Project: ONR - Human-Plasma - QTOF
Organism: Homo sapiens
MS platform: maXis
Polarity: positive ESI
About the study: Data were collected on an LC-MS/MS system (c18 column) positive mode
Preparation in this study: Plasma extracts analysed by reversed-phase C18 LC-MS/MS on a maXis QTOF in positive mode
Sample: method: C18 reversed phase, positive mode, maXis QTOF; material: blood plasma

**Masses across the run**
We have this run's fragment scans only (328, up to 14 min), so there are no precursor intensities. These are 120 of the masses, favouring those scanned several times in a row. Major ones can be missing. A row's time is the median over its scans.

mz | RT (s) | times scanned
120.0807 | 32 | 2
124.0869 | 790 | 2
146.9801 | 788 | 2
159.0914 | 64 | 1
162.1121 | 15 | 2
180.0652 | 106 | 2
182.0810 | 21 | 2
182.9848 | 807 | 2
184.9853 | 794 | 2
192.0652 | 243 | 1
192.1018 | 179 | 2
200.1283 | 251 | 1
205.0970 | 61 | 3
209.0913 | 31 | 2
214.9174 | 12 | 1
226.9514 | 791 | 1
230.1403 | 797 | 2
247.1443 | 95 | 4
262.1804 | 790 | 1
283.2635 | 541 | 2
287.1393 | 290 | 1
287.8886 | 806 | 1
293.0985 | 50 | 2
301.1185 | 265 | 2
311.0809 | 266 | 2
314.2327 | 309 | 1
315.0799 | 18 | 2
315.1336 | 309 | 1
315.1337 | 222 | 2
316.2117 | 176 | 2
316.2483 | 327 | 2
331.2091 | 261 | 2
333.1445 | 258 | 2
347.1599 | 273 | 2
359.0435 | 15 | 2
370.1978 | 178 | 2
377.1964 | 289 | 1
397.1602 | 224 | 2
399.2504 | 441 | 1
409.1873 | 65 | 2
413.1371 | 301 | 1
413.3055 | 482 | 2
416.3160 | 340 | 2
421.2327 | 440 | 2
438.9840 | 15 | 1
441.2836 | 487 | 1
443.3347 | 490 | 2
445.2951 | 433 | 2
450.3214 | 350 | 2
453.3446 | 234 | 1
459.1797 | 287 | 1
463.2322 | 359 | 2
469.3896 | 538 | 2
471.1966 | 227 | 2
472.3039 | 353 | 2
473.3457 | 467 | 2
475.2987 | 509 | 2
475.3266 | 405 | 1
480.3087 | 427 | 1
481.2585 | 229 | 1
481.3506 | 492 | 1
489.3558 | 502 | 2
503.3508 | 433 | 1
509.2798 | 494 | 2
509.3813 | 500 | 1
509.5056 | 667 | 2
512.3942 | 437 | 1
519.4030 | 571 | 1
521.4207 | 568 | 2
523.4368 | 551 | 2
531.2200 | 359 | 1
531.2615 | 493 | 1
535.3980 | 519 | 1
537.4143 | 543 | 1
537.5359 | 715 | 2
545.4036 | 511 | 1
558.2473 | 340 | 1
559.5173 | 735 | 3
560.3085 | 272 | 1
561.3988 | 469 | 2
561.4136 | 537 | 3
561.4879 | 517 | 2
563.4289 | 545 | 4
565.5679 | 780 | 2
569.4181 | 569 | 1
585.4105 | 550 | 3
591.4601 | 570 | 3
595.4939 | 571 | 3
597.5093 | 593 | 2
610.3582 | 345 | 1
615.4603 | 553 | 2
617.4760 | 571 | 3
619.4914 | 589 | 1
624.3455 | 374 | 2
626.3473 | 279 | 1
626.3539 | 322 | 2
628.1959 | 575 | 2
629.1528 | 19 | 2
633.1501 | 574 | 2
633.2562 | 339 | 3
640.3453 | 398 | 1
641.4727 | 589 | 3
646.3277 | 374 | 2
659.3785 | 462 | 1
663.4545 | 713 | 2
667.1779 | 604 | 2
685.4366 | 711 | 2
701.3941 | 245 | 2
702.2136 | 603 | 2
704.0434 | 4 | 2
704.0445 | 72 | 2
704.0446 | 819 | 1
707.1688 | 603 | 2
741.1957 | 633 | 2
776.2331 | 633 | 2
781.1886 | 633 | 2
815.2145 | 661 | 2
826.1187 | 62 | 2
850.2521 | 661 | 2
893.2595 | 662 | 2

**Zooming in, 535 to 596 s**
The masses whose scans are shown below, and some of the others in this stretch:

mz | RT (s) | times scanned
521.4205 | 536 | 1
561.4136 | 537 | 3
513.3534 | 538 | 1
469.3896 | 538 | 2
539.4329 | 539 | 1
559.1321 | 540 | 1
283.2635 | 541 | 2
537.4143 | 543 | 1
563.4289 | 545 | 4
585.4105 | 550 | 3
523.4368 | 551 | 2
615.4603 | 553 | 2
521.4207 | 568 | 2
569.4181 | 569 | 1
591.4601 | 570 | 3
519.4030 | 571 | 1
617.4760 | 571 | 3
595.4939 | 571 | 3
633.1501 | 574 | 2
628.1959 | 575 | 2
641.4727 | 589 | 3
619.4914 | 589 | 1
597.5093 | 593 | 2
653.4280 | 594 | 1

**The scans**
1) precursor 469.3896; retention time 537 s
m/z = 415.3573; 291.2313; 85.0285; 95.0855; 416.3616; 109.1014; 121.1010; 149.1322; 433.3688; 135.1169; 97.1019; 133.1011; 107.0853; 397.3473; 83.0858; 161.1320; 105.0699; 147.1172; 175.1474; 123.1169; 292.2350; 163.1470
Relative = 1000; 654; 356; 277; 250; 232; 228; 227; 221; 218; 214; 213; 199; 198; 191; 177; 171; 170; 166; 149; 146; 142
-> Best ion formula, uncertain: C28H53O5+. A better scan would help confirm this.
Structure candidates for C28H52O5 [M+H]+, most likely first:
- CC(CCCC(C)(O)CCCC(C)C(=O)O)CCCC1(C)CCC2CC(O)C(C)C(C)C2O1: 10%
- other: 90%
Annotated peaks:
- m/z 415.3573 C28H47O2+ (loss of 3 H2O)
- m/z 397.3473 C28H45O+
- m/z 175.1474 C13H19+
- m/z 163.1470 C12H19+
- m/z 161.1320 C12H17+
- m/z 149.1322 C11H17+
- m/z 147.1172 C11H15+
- m/z 135.1169 C10H15+
- m/z 133.1011 C10H13+
- m/z 123.1169 C9H15+
- m/z 121.1010 C9H13+
- m/z 109.1014 C8H13+
- m/z 107.0853 C8H11+
- m/z 105.0699 C8H9+
- m/z 97.1019 C7H13+
- m/z 95.0855 C7H11+
- m/z 85.0285 C4H5O2+
- m/z 83.0858 C6H11+

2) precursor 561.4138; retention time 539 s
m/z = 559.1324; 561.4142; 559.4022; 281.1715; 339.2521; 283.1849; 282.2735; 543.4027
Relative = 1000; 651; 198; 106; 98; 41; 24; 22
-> Best ion formula, uncertain: C34H57O6+. A better scan would help confirm this.

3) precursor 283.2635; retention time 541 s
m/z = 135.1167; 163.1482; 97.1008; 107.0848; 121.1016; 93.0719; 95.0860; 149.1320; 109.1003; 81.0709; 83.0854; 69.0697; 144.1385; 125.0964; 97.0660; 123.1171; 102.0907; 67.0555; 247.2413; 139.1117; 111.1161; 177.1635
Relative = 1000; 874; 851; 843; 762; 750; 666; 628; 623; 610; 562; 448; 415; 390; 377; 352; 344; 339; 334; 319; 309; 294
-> Ion C18H35O2+, likely [M+H]+ of C18H34O2; structure open.
Annotated peaks:
- m/z 247.2413 C18H31+ (loss of 2 H2O)
- m/z 149.1320 C11H17+
- m/z 139.1117 C9H15O+ (loss of C9H20O)
- m/z 135.1167 C10H15+
- m/z 125.0964 C8H13O+ (loss of C10H22O)
- m/z 123.1171 C9H15+ (loss of C9H20O2)
- m/z 121.1016 C9H13+
- m/z 111.1161 C8H15+ (loss of C10H20O2)
- m/z 109.1003 C8H13+ (loss of C10H22O2)
- m/z 107.0848 C8H11+
- m/z 97.1008 C7H13+ (loss of C11H22O2)
- m/z 95.0860 C7H11+ (loss of C11H24O2)
- m/z 83.0854 C6H11+
- m/z 69.0697 C5H9+

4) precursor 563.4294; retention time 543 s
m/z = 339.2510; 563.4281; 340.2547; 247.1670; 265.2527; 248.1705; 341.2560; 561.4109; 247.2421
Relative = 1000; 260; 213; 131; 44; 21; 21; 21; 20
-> Best ion formula, uncertain: C32H60NaO6+.
Annotated peaks:
- m/z 563.4281 C32H60NaO6+ (precursor)
- m/z 339.2510 C18H36NaO4+
- m/z 265.2527 C18H33O+
- m/z 247.1670 C14H24NaO2+

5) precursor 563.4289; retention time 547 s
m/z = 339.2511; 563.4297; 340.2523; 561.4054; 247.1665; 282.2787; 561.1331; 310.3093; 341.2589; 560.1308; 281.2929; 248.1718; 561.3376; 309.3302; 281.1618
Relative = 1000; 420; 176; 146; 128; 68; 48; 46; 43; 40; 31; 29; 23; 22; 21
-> Ion C32H60NaO6+, likely [M+Na]+ of C32H60O6; structure open. A better scan would help confirm this.
Annotated peaks:
- m/z 563.4297 C32H60NaO6+ (precursor)
- m/z 339.2511 C18H36NaO4+
- m/z 247.1665 C14H24NaO2+

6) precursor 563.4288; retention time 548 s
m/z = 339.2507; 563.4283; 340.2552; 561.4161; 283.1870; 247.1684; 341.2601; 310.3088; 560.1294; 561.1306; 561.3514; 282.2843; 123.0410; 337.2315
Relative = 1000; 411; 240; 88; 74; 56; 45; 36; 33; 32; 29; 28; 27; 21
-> Ion C32H60NaO6+, likely [M+Na]+ of C32H60O6; structure open. A better scan would help confirm this.
Annotated peaks:
- m/z 563.4283 C32H60NaO6+ (precursor)
- m/z 339.2507 C18H36NaO4+
- m/z 283.1870 C14H28NaO4+
- m/z 247.1684 C16H23O2+

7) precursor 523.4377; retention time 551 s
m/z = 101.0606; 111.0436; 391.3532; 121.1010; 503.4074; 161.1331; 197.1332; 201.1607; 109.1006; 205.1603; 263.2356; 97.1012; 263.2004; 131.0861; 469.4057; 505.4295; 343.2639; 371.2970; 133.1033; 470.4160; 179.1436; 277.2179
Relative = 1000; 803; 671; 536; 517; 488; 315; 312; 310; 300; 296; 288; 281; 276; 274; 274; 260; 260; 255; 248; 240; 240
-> Best ion formula, uncertain: C32H59O5+. A better scan would help confirm this.

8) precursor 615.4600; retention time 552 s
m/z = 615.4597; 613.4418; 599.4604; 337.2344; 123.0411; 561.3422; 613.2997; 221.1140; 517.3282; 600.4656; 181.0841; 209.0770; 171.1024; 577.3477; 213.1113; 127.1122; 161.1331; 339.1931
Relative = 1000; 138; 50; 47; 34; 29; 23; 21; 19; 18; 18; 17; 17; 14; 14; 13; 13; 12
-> Best ion formula, uncertain: C36H64NaO6+.

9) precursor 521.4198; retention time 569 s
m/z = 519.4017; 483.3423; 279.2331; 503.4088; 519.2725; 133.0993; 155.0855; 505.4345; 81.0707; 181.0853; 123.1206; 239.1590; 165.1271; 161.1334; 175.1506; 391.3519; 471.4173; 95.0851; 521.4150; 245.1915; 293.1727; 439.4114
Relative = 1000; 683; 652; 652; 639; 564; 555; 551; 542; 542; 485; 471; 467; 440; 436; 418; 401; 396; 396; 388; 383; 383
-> Best ion formula, uncertain: C32H57O5+.

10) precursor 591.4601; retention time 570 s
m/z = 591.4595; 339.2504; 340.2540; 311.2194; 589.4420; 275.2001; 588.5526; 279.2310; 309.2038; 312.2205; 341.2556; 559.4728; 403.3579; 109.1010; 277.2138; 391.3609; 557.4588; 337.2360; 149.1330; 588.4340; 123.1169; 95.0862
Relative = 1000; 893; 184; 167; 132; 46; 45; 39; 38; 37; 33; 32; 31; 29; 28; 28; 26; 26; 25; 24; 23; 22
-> Best ion formula, uncertain: C34H64NaO6+.
Annotated peaks:
- m/z 591.4595 C34H64NaO6+ (precursor)
- m/z 339.2504 C18H36NaO4+
- m/z 311.2194 C16H32NaO4+
- m/z 309.2038 C16H30NaO4+
- m/z 279.2310 C18H31O2+
- m/z 275.2001 C18H27O2+

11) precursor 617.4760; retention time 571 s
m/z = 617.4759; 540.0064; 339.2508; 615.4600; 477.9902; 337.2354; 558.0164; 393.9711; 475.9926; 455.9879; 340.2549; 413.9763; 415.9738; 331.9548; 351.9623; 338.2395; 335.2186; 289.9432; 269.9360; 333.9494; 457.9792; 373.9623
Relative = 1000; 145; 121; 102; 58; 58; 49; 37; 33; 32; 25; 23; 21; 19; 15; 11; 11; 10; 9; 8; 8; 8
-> Best ion formula, uncertain: C36H66NaO6+. A better scan would help confirm this.

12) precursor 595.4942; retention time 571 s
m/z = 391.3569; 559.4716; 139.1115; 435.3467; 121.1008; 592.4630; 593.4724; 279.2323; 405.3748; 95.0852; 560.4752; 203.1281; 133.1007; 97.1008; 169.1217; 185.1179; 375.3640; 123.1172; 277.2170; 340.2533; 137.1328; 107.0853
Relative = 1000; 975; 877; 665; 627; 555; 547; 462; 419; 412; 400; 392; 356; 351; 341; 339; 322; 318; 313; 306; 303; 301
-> Ion C36H67O6+, likely [M+H]+ of C36H66O6; structure open.
Structure candidates for C36H66O6 [M+H]+, most likely first:
- 13,24-dioxohexatriacontanedioic acid, O=C(O)CCCCCCCCCCCC(=O)CCCCCCCCCCC(=O)CCCCCCCCCCCC(=O)O: 4%
- CCCCCCC(O)CC=CCCCCCCC(C(=O)O)C(=CCCCCCCCCO)CCCCCCCC(=O)O: 3%
- other: 93%
Annotated peaks:
- m/z 559.4716 C36H63O4+ (loss of 2 H2O)
- m/z 435.3467 C27H47O4+ (loss of C9H20O2)
- m/z 391.3569 C26H47O2+
- m/z 279.2323 C18H31O2+
- m/z 203.1281 C10H19O4+
- m/z 185.1179 C10H17O3+
- m/z 169.1217 C10H17O2+
- m/z 139.1115 C9H15O+
- m/z 137.1328 C10H17+
- m/z 133.1007 C10H13+
- m/z 123.1172 C9H15+
- m/z 121.1008 C9H13+
- m/z 107.0853 C8H11+
- m/z 97.1008 C7H13+
- m/z 95.0852 C7H11+

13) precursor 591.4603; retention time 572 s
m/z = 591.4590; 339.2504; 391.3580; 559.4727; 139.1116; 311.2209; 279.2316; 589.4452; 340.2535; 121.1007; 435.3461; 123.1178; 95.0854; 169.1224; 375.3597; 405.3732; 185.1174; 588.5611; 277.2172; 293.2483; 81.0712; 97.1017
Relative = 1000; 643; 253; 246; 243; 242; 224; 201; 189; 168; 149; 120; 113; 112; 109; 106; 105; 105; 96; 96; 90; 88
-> Best ion formula, uncertain: C36H63O6+. A better scan would help confirm this.

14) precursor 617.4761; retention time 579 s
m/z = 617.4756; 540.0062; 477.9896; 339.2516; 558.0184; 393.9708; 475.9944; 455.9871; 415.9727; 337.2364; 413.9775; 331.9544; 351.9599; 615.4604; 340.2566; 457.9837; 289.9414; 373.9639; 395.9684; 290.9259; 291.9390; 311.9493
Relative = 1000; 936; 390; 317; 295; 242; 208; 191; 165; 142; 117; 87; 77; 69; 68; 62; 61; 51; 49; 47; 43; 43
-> Appears at about the same time as scan 12, and together they fit one molecule, C36H66O6, as [M+H]+ there and [M+Na]+ here. The ion is then C36H66NaO6+.

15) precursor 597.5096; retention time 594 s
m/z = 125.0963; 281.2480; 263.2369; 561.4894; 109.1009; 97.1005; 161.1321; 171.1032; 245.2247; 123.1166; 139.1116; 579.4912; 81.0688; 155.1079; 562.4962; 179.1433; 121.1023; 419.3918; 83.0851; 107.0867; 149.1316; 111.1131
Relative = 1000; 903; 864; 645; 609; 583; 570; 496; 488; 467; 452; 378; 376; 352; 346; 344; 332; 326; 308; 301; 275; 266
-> Candidate ion formulas, none certain: C36H69O6+ 0.63. If right, neutral C36H68O6, [M+H]+. Assuming C36H69O6+: fragments: 281.2480 C18H33O2+, 263.2369 C18H31O+, 179.1433 C12H19O+, 161.1321 C12H17+, 149.1316 C11H17+, 139.1116 C9H15O+, 125.0963 C8H13O+, 123.1166 C9H15+, 109.1009 C8H13+, 97.1005 C7H13+, 83.0851 C6H11+, 81.0688 C6H9+.

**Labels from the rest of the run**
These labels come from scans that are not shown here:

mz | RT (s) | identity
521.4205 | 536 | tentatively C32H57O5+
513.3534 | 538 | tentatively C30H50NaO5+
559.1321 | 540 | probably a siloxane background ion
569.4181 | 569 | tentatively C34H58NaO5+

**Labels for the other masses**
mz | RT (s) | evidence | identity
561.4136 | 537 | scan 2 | tentatively C34H57O6+
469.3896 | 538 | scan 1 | tentatively C28H53O5+
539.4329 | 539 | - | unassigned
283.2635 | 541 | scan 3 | probably C18H34O2 [M+H]+
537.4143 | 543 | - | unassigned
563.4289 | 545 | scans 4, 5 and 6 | probably C32H60O6 [M+Na]+
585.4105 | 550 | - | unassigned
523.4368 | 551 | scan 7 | tentatively C32H59O5+
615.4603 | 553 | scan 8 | tentatively C36H64NaO6+
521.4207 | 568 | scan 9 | tentatively C32H57O5+
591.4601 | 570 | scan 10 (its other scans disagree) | tentatively C34H64NaO6+
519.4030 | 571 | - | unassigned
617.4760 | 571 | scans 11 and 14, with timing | probably [M+Na]+ of the molecule that gives 595.4939 (C36H66O6)
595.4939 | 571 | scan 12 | probably C36H66O6 [M+H]+
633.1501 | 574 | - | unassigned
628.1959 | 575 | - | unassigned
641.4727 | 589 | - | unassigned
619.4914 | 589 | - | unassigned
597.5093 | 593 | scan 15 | unassigned
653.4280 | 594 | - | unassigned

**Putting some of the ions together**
- At 571 s, 2 masses probably come from one molecule, C36H66O6: 595.4939 [M+H]+ and 617.4760 [M+Na]+.